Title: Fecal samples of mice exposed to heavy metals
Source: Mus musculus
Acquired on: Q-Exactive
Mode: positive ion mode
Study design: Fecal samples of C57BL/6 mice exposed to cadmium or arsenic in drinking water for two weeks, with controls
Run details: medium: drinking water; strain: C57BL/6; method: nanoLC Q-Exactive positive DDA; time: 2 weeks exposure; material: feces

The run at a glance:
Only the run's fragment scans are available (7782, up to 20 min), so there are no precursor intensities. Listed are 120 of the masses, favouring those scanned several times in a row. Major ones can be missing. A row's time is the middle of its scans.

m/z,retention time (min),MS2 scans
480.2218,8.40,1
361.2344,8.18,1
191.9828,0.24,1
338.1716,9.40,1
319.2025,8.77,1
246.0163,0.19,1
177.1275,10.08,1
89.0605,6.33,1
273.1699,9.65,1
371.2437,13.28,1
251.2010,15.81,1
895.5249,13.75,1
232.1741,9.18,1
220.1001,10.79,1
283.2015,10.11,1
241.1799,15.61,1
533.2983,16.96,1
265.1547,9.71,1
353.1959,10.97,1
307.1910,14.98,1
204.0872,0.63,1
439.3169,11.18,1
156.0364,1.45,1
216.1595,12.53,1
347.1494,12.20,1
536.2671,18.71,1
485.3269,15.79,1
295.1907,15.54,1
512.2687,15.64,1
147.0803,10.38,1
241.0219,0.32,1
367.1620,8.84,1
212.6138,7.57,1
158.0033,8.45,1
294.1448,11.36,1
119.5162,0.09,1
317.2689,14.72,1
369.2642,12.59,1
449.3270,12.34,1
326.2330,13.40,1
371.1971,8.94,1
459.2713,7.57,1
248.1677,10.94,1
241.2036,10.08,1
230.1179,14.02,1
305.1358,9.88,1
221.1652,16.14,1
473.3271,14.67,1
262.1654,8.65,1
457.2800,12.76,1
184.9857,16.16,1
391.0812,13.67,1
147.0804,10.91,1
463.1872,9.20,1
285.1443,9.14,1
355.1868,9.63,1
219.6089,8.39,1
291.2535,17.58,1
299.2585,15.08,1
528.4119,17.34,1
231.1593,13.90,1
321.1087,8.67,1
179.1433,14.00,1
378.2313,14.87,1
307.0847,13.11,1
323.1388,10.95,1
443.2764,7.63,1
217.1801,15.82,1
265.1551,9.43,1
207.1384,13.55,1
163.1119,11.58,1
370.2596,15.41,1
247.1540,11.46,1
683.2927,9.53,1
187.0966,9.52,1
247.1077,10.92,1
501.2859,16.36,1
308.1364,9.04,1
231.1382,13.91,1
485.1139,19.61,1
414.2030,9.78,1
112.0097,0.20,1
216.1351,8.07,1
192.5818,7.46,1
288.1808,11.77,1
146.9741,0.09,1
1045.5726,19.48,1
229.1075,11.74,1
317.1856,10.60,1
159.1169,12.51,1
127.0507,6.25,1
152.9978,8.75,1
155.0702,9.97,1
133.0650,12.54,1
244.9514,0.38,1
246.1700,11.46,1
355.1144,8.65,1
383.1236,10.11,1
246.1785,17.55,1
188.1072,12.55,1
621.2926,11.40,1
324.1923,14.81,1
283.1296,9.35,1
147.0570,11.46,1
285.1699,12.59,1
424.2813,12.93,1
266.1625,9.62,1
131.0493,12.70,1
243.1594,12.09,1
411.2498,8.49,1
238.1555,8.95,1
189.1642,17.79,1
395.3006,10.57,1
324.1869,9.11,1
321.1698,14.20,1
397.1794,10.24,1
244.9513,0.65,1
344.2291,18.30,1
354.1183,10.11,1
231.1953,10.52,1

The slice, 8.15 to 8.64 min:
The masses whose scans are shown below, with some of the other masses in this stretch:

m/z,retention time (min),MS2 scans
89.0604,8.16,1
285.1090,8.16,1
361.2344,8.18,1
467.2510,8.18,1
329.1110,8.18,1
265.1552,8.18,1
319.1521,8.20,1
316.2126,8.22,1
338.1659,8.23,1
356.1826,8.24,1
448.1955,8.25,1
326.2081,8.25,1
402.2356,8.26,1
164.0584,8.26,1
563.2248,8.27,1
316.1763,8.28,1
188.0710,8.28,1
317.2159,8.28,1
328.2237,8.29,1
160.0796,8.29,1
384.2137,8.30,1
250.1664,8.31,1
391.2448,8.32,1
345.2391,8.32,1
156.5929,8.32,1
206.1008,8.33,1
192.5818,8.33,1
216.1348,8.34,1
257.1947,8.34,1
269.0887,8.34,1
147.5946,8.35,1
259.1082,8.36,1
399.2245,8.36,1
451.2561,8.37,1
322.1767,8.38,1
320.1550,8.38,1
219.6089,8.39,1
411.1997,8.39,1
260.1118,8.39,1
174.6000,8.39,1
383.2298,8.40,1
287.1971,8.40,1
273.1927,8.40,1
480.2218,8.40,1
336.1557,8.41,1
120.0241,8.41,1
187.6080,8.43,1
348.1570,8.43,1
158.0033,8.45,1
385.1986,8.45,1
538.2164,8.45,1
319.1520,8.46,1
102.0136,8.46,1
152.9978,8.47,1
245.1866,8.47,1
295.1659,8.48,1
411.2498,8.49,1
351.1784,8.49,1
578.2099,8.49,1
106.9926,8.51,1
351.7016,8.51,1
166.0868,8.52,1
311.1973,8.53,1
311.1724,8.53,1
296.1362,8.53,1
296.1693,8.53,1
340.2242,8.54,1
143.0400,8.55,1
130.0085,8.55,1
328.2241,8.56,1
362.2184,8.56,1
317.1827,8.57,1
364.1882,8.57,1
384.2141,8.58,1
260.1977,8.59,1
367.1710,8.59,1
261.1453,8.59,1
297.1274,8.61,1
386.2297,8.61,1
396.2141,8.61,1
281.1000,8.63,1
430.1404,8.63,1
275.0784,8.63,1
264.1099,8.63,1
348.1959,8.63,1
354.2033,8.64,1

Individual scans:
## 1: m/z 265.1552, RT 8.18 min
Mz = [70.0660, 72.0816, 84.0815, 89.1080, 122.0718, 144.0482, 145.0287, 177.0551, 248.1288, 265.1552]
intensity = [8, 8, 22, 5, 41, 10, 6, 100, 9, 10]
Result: Tentatively Feruloylputrescine, COc1cc(C=CC(=O)NCCCCN)ccc1O (C14H20N2O3, [M+H]+). Likely class: Cinnamic acids and derivatives.
Annotated peaks:
  70.0660 = C4H8N+
  72.0816 = C4H10N+
  84.0815 = C5H10N+
  89.1080 = C4H13N2+
  145.0287 = C9H5O2+
  177.0551 = C10H9O3+ loss of C4H12N2
  248.1288 = C14H18NO3+ loss of NH3
  265.1552 = C14H21N2O3+ (precursor)
Chance of each structure for C14H20N2O3 [M+H]+:
  Feruloylputrescine, COc1cc(C=CC(=O)NCCCCN)ccc1O 0.65
  COc1ccc(C=CC(=O)NCCCCN)cc1O 0.07
  not listed 0.28

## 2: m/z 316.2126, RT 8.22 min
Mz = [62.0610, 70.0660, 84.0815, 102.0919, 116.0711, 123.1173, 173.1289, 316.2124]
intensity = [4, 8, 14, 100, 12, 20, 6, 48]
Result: C16H30NO5+; most likely C16H29NO5 as [M+H]+. No structure assigned.
Annotated peaks:
  62.0610 = C2H8NO+
  70.0660 = C4H8N+
  84.0815 = C5H10N+
  102.0919 = C5H12NO+
  116.0711 = C5H10NO2+
  123.1173 = C9H15+
  316.2124 = C16H30NO5+ (precursor)
Chance of each structure for C16H29NO5 [M+H]+:
  COC(=O)CCC(=O)OCCN1C(C)(C)CC(O)CC1(C)C 0.10
  CC1(C)CC(OC(=O)CCCC(=O)O)CC(C)(C)N1CCO (in silico) 0.04
  COC(=O)CCC(=O)OC1CC(C)(C)N(CCO)C(C)(C)C1 (in silico) 0.04
  not listed 0.82

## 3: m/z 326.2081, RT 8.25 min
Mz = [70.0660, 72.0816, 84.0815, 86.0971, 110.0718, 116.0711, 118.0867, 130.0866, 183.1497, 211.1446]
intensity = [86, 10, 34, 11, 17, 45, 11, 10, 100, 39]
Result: C16H28N3O4+; most likely C16H27N3O4 as [M+H]+. No structure assigned.
Annotated peaks:
  70.0660 = C4H8N+
  72.0816 = C4H10N+
  84.0815 = C5H10N+
  86.0971 = C5H12N+
  110.0718 = C5H8N3+
  116.0711 = C5H10NO2+
  118.0867 = C5H12NO2+
  130.0866 = C6H12NO2+
  183.1497 = C10H19N2O+
  211.1446 = C11H19N2O2+
Chance of each structure for C16H27N3O4 [M+H]+:
  Pro-Ile-Pro, CCC(C)C(NC(=O)C1CCCN1)C(=O)N1CCCC1C(=O)O 0.13
  Ile-Pro-Pro, CCC(C)C(N)C(=O)N1CCCC1C(=O)N1CCCC1C(=O)O 0.08
  not listed 0.79

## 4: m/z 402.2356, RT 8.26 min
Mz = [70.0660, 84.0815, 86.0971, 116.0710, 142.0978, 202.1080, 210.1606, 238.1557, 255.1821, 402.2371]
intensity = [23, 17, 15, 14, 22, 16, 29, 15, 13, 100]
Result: C17H32N5O6+; most likely C17H31N5O6 as [M+H]+. No structure assigned.
Annotated peaks:
  70.0660 = C4H8N+
  84.0815 = C5H10N+
  86.0971 = C5H12N+
  116.0710 = C5H10NO2+
  142.0978 = C6H12N3O+
  202.1080 = C9H16NO4+
  210.1606 = C11H20N3O+
  238.1557 = C12H20N3O2+
  255.1821 = C12H23N4O2+
  402.2371 = C17H32N5O6+ (precursor)

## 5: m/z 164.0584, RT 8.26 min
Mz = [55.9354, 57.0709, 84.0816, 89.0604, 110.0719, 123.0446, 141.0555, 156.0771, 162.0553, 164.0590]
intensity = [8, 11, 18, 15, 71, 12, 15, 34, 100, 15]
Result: Low-mass fragments fit 123.0446 C7H7O2+, 84.0816 C5H10N+, 57.0709 C4H9+. Often a marker: 84.0816 (lysine or pipecolate immonium); isomers are possible.

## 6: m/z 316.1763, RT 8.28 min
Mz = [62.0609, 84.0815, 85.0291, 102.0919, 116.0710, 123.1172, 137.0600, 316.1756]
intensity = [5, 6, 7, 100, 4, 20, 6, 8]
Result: The ion is C15H26NO6+.
Annotated peaks:
  62.0609 = C2H8NO+
  84.0815 = C5H10N+
  85.0291 = C4H5O2+
  102.0919 = C5H12NO+
  116.0710 = C5H10NO2+
  123.1172 = C9H15+
  137.0600 = C8H9O2+
  316.1756 = C15H26NO6+ (precursor)

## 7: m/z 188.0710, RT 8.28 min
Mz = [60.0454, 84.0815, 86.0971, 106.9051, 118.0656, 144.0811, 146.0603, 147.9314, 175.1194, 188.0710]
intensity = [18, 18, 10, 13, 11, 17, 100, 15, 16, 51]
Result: The ion is C11H10NO2+.
Annotated peaks:
  118.0656 = C8H8N+ loss of C3H2O2
  144.0811 = C10H10N+ loss of CO2
  146.0603 = C9H8NO+ loss of C2H2O
  188.0710 = C11H10NO2+ (precursor)

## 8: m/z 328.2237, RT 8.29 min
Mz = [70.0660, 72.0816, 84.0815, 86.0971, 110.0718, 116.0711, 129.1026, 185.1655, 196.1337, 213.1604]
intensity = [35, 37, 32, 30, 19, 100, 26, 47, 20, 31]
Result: C16H30N3O4+; most likely C16H29N3O4 as [M+H]+. No structure assigned.
Annotated peaks:
  70.0660 = C4H8N+
  72.0816 = C4H10N+
  84.0815 = C5H10N+
  86.0971 = C5H12N+
  110.0718 = C5H8N3+
  116.0711 = C5H10NO2+
  129.1026 = C6H13N2O+
  185.1655 = C10H21N2O+
  196.1337 = C11H18NO2+
  213.1604 = C11H21N2O2+

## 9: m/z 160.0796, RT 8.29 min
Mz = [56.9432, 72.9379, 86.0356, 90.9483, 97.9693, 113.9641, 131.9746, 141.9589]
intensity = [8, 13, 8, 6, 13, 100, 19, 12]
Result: Reads as inorganic or metal-containing ion.

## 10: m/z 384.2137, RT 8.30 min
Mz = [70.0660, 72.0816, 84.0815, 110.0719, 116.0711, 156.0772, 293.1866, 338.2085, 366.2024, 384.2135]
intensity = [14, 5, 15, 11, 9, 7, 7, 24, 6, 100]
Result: C18H30N3O6+; most likely C18H29N3O6 as [M+H]+. No structure assigned.
Annotated peaks:
  70.0660 = C4H8N+
  72.0816 = C4H10N+
  84.0815 = C5H10N+
  110.0719 = C5H8N3+
  116.0711 = C5H10NO2+
  156.0772 = C6H10N3O2+
  293.1866 = C16H25N2O3+ loss of C2H5NO3
  338.2085 = C17H28N3O4+ loss of CH2O2
  366.2024 = C18H28N3O5+ loss of H2O
  384.2135 = C18H30N3O6+ (precursor)
Chance of each structure for C18H29N3O6 [M+H]+:
  CCCNC(=O)C1OC1C(=O)NC(C(=O)N1CCCC1C(=O)O)C(C)CC 0.19
  not listed 0.81

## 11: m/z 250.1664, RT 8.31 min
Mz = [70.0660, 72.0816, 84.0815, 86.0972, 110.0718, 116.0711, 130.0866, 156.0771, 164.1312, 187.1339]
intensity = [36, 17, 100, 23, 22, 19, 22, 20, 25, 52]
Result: Low-mass fragments fit 116.0711 C5H10NO2+, 110.0718 C5H8N3+, 86.0972 C5H12N+, 84.0815 C5H10N+, 72.0816 C4H10N+, 70.0660 C4H8N+. Often a marker: 110.0718 (histidine immonium), 86.0972 (leucine or isoleucine immonium), 84.0815 (lysine or pipecolate immonium); isomers are possible.

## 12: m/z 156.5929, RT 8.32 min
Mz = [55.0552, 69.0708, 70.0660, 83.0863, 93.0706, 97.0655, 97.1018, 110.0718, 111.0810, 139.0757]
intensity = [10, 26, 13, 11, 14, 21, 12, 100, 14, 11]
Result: No confident match or formula.

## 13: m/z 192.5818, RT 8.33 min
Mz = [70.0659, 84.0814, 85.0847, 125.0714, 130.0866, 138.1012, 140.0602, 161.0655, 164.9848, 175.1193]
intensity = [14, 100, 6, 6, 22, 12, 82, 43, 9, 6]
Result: Unknown.

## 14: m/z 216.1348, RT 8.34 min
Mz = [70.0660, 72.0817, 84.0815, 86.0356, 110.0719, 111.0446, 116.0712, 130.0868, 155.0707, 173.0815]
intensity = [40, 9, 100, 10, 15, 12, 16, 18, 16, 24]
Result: Ion formula probably C9H18N3O3+. This spectrum alone may not be enough to confirm it.
Annotated peaks:
  70.0660 = C4H8N+
  72.0817 = C4H10N+
  84.0815 = C5H10N+
  110.0719 = C5H8N3+
  111.0446 = C6H7O2+
  116.0712 = C5H10NO2+
  130.0868 = C6H12NO2+ loss of C3H6N2O
  155.0707 = C8H11O3+ loss of CH7N3

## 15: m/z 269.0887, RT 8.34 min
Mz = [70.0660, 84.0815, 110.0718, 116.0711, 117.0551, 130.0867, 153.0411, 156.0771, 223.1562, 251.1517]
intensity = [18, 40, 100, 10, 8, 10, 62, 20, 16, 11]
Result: C10H13N4O5+; most likely C10H12N4O5 as [M+H]+. No structure assigned.
Annotated peaks:
  70.0660 = C4H8N+
  84.0815 = C5H10N+
  110.0718 = C5H8N3+
  116.0711 = C5H10NO2+
  117.0551 = C5H9O3+
  153.0411 = C5H5N4O2+
  156.0771 = C6H10N3O2+

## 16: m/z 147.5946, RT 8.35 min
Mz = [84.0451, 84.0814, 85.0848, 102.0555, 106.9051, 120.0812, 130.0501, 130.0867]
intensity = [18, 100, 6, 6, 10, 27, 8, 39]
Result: Unassigned.

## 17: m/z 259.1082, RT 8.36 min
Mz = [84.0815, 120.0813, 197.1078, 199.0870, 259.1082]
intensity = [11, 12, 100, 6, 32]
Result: Ion formula probably C14H15N2O3+.
Annotated peaks:
  84.0815 = C5H10N+
  120.0813 = C8H10N+
  197.1078 = C13H13N2+ loss of CH2O3
  199.0870 = C12H11N2O+ loss of C2H4O2
  259.1082 = C14H15N2O3+ (precursor)

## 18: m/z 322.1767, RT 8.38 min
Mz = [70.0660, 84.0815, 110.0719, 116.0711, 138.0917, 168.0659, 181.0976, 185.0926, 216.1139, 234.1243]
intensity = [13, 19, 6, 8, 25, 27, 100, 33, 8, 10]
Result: Ion formula probably C16H24N3O4+.
Annotated peaks:
  70.0660 = C4H8N+
  84.0815 = C5H10N+
  110.0719 = C5H8N3+
  116.0711 = C5H10NO2+
  138.0917 = C8H12NO+
  168.0659 = C8H10NO3+
  181.0976 = C9H13N2O2+
  185.0926 = C8H13N2O3+
  216.1139 = C12H14N3O+
  234.1243 = C12H16N3O2+ loss of C4H8O2

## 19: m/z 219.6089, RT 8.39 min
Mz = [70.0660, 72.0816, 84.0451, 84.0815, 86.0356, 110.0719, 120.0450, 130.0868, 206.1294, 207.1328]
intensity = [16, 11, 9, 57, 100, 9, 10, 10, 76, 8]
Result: No confident match or formula.

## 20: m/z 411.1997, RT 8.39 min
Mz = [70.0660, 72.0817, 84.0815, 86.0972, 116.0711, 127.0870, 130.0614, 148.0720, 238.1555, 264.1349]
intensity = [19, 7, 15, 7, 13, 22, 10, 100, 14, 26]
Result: Low-mass fragments fit 127.0870 C6H11N2O+, 116.0711 C5H10NO2+, 86.0972 C5H12N+, 84.0815 C5H10N+, 72.0817 C4H10N+, 70.0660 C4H8N+. Often a marker: 70.0660 (proline immonium); isomers are possible.

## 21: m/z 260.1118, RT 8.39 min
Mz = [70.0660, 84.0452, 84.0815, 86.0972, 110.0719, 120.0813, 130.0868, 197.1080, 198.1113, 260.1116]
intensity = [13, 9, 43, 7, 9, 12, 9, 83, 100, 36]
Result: Ion formula probably C14H15N2O3+. What was isolated is the M+1 isotope of that ion.

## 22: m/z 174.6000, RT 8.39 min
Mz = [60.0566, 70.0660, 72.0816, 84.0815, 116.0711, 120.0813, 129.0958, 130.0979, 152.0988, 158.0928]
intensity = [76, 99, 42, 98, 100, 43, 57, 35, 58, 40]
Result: Unassigned.

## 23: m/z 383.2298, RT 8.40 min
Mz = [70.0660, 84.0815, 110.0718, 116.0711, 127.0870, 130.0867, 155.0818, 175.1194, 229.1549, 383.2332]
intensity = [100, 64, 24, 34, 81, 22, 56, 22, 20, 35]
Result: C18H31N4O5+; most likely C18H30N4O5 as [M+H]+. No structure assigned. Likely class: Polypeptides.
Annotated peaks:
  70.0660 = C4H8N+
  84.0815 = C5H10N+
  110.0718 = C5H8N3+
  116.0711 = C5H10NO2+
  127.0870 = C6H11N2O+
  130.0867 = C6H12NO2+
  155.0818 = C7H11N2O2+
  175.1194 = C6H15N4O2+
  229.1549 = C11H21N2O3+
  383.2332 = C18H31N4O5+ (precursor)

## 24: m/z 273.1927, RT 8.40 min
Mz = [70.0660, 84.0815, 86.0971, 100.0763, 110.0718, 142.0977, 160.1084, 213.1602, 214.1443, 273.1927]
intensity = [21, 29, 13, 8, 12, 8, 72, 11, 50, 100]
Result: C12H25N4O3+; most likely C12H24N4O3 as [M+H]+. No structure assigned. Likely class: Carboxylic acids and derivatives.
Annotated peaks:
  70.0660 = C4H8N+
  84.0815 = C5H10N+
  86.0971 = C5H12N+
  100.0763 = C5H10NO+
  110.0718 = C5H8N3+
  142.0977 = C6H12N3O+
  160.1084 = C6H14N3O2+
  213.1602 = C11H21N2O2+ loss of CH4N2O
  214.1443 = C11H20NO3+ loss of CH5N3
  273.1927 = C12H25N4O3+ (precursor)

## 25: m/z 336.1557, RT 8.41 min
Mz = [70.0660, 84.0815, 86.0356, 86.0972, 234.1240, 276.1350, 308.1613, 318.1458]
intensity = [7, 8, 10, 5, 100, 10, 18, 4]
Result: C16H22N3O5+; most likely C16H21N3O5 as [M+H]+. No structure assigned.
Annotated peaks:
  70.0660 = C4H8N+
  84.0815 = C5H10N+
  86.0972 = C5H12N+
  234.1240 = C12H16N3O2+
  276.1350 = C14H18N3O3+ loss of C2H4O2
  308.1613 = C15H22N3O4+ loss of CO
  318.1458 = C16H20N3O4+ loss of H2O

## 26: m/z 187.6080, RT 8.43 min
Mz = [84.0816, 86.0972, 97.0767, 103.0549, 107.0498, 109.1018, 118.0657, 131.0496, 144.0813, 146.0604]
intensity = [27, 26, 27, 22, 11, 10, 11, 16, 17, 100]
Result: Unknown.

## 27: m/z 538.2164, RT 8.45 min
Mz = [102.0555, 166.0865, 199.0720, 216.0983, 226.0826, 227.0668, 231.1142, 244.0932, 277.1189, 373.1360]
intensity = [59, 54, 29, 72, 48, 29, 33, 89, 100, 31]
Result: C23H32N5O10+; most likely C23H31N5O10 as [M+H]+. No structure assigned.
Annotated peaks:
  102.0555 = C4H8NO2+
  166.0865 = C9H12NO2+
  199.0720 = C8H11N2O4+
  216.0983 = C8H14N3O4+
  226.0826 = C9H12N3O4+
  227.0668 = C9H11N2O5+
  231.1142 = C13H15N2O2+
  244.0932 = C9H14N3O5+
  277.1189 = C14H17N2O4+
  373.1360 = C14H21N4O8+
Chance of each structure for C23H31N5O10 [M+H]+:
  NC(=O)CC(N)C(=O)NC(CCC(=O)O)C(=O)NC(CCC(=O)O)C(=O)NC(Cc1ccccc1)C(=O)O (in silico) 0.12
  not listed 0.88

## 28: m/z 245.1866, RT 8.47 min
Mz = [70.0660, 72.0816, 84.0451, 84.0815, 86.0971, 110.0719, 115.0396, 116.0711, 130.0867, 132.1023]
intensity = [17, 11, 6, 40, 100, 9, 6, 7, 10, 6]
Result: C12H25N2O3+; most likely C12H24N2O3 as [M+H]+. No structure assigned. Likely class: Carboxylic acids and derivatives.
Annotated peaks:
  70.0660 = C4H8N+
  72.0816 = C4H10N+
  84.0451 = C4H6NO+
  84.0815 = C5H10N+
  86.0971 = C5H12N+
  115.0396 = C5H7O3+
  116.0711 = C5H10NO2+
  130.0867 = C6H12NO2+
  132.1023 = C6H14NO2+

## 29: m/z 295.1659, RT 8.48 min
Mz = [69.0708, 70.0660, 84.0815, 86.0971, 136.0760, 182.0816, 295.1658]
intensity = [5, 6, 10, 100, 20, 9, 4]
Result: [M+H]+ of C15H22N2O4: H-Leu-Tyr-OH, CC(C)CC(N)C(=O)NC(Cc1ccc(O)cc1)C(=O)O, or an isomer much like it. Likely class: Carboxylic acids and derivatives.
Annotated peaks:
  69.0708 = C5H9+
  70.0660 = C4H8N+
  84.0815 = C5H10N+
  86.0971 = C5H12N+
  136.0760 = C8H10NO+
  182.0816 = C9H12NO3+
  295.1658 = C15H23N2O4+ (precursor)
Chance of each structure for C15H22N2O4 [M+H]+:
  H-Leu-Tyr-OH, CC(C)CC(N)C(=O)NC(Cc1ccc(O)cc1)C(=O)O 0.46
  Ile-Tyr, CCC(C)C(N)C(=O)NC(Cc1ccc(O)cc1)C(=O)O 0.07
  not listed 0.47

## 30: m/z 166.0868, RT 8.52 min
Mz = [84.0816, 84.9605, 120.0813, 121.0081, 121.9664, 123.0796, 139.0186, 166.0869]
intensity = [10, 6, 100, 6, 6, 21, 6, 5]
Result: The ion is C9H12NO2+. May be an in-source fragment.
Annotated peaks:
  84.0816 = C5H10N+ loss of C4H2O2
  120.0813 = C8H10N+ loss of CH2O2
  166.0869 = C9H12NO2+ (precursor)

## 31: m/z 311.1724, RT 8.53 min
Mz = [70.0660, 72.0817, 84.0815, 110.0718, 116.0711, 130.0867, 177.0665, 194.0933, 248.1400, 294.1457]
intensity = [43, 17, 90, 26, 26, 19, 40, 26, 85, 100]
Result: The ion is C14H23N4O4+.
Annotated peaks:
  70.0660 = C4H8N+
  72.0817 = C4H10N+
  84.0815 = C5H10N+
  110.0718 = C5H8N3+
  116.0711 = C5H10NO2+
  130.0867 = C6H12NO2+
  177.0665 = C9H9N2O2+
  194.0933 = C9H12N3O2+
  248.1400 = C13H18N3O2+ loss of CH5NO2
  294.1457 = C14H20N3O4+ loss of NH3

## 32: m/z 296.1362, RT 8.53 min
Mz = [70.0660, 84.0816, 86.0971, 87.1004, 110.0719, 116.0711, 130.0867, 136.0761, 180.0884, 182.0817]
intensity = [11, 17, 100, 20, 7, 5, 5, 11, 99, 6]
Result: C12H18N5O4+; most likely C12H17N5O4 as [M+H]+. No structure assigned.
Annotated peaks:
  70.0660 = C4H8N+
  84.0816 = C5H10N+
  86.0971 = C5H12N+
  110.0719 = C5H8N3+
  116.0711 = C5H10NO2+
  130.0867 = C6H12NO2+
  136.0761 = C8H10NO+
  180.0884 = C7H10N5O+
  182.0817 = C9H12NO3+

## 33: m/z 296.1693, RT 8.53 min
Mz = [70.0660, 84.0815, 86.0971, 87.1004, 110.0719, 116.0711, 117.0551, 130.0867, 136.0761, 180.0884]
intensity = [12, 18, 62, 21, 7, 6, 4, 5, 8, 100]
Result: The ion is C15H23N2O4+. What was isolated is the M+1 isotope of that ion.

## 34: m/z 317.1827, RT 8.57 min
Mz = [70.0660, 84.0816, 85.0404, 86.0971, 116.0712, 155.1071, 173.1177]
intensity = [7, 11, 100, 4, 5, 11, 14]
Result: Best formula C13H24N4O5 as [M+H]+; not identified further.
Annotated peaks:
  70.0660 = C4H8N+
  84.0816 = C5H10N+
  85.0404 = C3H5N2O+
  86.0971 = C5H12N+
  116.0712 = C5H10NO2+
  155.1071 = C9H15O2+
  173.1177 = C9H17O3+

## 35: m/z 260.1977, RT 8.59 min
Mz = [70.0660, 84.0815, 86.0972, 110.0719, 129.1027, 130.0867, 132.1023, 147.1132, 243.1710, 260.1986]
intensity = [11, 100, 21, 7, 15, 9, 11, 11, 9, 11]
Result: Tentatively H-Lys-Leu-OH, CC(C)CC(NC(=O)C(N)CCCCN)C(=O)O or a related isomer (C12H25N3O3, [M+H]+). Likely class: Carboxylic acids and derivatives.
Annotated peaks:
  70.0660 = C4H8N+
  84.0815 = C5H10N+
  86.0972 = C5H12N+
  110.0719 = C5H8N3+
  129.1027 = C6H13N2O+
  130.0867 = C6H12NO2+
  132.1023 = C6H14NO2+
  147.1132 = C6H15N2O2+
  243.1710 = C12H23N2O3+ loss of NH3
  260.1986 = C12H26N3O3+ (precursor)

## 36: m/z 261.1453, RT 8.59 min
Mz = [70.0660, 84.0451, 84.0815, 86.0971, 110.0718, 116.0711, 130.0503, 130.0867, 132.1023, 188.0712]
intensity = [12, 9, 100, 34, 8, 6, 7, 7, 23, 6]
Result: Tentatively gamma-Glutamylleucine, CC(C)CC(NC(=O)CCC(N)C(=O)O)C(=O)O or a related isomer (C11H20N2O5, [M+H]+).
Annotated peaks:
  70.0660 = C4H8N+
  84.0451 = C4H6NO+
  84.0815 = C5H10N+
  86.0971 = C5H12N+
  116.0711 = C5H10NO2+
  130.0503 = C5H8NO3+
  130.0867 = C6H12NO2+
  132.1023 = C6H14NO2+
Chance of each structure for C11H20N2O5 [M+H]+:
  gamma-Glutamylleucine, CC(C)CC(NC(=O)CCC(N)C(=O)O)C(=O)O 0.08
  gamma-Glu-Ile, CCC(C)C(NC(=O)CCC(N)C(=O)O)C(=O)O 0.08
  not listed 0.84

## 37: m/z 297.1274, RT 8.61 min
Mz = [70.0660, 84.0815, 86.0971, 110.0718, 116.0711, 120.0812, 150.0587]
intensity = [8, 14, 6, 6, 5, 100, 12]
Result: Formula C14H20N2O3S, ion [M+H]+. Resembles H-Phe-Met-OH (CSCCC(NC(=O)C(N)Cc1ccccc1)C(=O)O) but not peak for peak; possibly an isomer. Belongs to Organic acids and derivatives / Carboxylic acids and derivatives.
Annotated peaks:
  70.0660 = C4H8N+
  84.0815 = C5H10N+
  86.0971 = C5H12N+
  120.0812 = C8H10N+
  150.0587 = C5H12NO2S+

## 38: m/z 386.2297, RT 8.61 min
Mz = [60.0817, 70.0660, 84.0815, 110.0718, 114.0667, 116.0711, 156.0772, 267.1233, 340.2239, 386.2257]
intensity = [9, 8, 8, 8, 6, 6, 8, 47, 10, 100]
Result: Formula candidates: C18H32N3O6+, score 0.70. If right, neutral C18H31N3O6, [M+H]+. Assuming C18H32N3O6+: assigned product ions: 340.2239 C17H30N3O4+, 267.1233 C14H19O5+, 156.0772 C6H10N3O2+, 116.0711 C5H10NO2+, 114.0667 C4H8N3O+, 110.0718 C5H8N3+, 84.0815 C5H10N+, 70.0660 C4H8N+, 60.0817 C3H10N+.

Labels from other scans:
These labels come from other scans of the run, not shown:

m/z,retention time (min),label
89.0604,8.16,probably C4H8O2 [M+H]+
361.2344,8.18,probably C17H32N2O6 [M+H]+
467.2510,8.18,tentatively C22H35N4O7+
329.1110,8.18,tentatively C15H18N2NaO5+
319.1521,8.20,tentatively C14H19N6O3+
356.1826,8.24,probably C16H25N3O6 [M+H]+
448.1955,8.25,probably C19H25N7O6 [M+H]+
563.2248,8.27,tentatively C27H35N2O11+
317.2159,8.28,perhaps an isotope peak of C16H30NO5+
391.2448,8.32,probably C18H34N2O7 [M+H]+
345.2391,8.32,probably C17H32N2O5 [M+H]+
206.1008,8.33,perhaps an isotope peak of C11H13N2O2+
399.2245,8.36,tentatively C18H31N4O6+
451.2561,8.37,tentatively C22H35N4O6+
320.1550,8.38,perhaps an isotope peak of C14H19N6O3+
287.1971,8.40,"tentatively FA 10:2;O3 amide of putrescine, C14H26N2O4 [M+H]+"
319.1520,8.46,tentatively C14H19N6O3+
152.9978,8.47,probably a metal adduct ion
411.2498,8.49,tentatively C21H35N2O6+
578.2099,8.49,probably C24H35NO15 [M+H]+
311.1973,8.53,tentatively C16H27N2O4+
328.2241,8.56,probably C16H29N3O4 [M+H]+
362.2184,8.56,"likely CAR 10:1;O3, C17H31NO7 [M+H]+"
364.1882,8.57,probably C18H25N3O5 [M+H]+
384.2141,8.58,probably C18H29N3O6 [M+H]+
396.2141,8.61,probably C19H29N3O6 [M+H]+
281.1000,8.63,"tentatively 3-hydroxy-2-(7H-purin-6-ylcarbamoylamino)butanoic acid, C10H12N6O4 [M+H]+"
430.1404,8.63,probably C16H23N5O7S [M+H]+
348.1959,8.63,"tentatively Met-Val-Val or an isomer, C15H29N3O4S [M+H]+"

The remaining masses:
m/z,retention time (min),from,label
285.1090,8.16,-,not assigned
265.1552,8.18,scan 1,"tentatively Feruloylputrescine, C14H20N2O3 [M+H]+"
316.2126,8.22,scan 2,probably C16H29NO5 [M+H]+
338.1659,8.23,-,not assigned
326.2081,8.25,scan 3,probably C16H27N3O4 [M+H]+
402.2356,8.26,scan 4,probably C17H31N5O6 [M+H]+
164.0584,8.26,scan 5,not assigned
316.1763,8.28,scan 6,C15H26NO6+
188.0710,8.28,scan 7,C11H10NO2+
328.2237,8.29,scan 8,probably C16H29N3O4 [M+H]+
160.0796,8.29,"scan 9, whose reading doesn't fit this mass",not assigned
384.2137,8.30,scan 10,probably C18H29N3O6 [M+H]+
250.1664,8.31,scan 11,not assigned
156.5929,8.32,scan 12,not assigned
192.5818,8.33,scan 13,not assigned
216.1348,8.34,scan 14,tentatively C9H18N3O3+
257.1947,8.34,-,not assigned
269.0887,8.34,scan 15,probably C10H12N4O5 [M+H]+
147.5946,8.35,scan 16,not assigned
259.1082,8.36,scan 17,tentatively C14H15N2O3+
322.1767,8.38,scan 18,tentatively C16H24N3O4+
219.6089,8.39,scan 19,not assigned
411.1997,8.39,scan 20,not assigned
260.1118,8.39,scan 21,perhaps an isotope peak of C14H15N2O3+
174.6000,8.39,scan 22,not assigned
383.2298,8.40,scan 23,probably C18H30N4O5 [M+H]+
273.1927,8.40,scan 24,probably C12H24N4O3 [M+H]+
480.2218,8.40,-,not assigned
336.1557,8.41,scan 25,probably C16H21N3O5 [M+H]+
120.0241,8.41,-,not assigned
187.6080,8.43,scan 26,not assigned
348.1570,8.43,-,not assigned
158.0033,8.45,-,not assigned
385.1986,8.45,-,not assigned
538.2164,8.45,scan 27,probably C23H31N5O10 [M+H]+
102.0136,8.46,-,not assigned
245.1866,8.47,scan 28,probably C12H24N2O3 [M+H]+
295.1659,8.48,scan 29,"H-Leu-Tyr-OH or an isomer, C15H22N2O4 [M+H]+"
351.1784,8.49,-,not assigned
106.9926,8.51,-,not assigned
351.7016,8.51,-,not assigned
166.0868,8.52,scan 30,C9H12NO2+
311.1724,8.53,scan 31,C14H23N4O4+
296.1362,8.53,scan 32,probably C12H17N5O4 [M+H]+
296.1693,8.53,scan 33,perhaps an isotope peak of C15H23N2O4+
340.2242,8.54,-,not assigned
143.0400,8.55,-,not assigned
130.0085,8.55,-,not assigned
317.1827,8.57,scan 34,probably C13H24N4O5 [M+H]+
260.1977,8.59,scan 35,"tentatively H-Lys-Leu-OH or an isomer, C12H25N3O3 [M+H]+"
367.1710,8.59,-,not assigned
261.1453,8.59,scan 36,"tentatively gamma-Glutamylleucine or an isomer, C11H20N2O5 [M+H]+"
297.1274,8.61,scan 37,"tentatively H-Phe-Met-OH or an isomer, C14H20N2O3S [M+H]+"
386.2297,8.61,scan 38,not assigned
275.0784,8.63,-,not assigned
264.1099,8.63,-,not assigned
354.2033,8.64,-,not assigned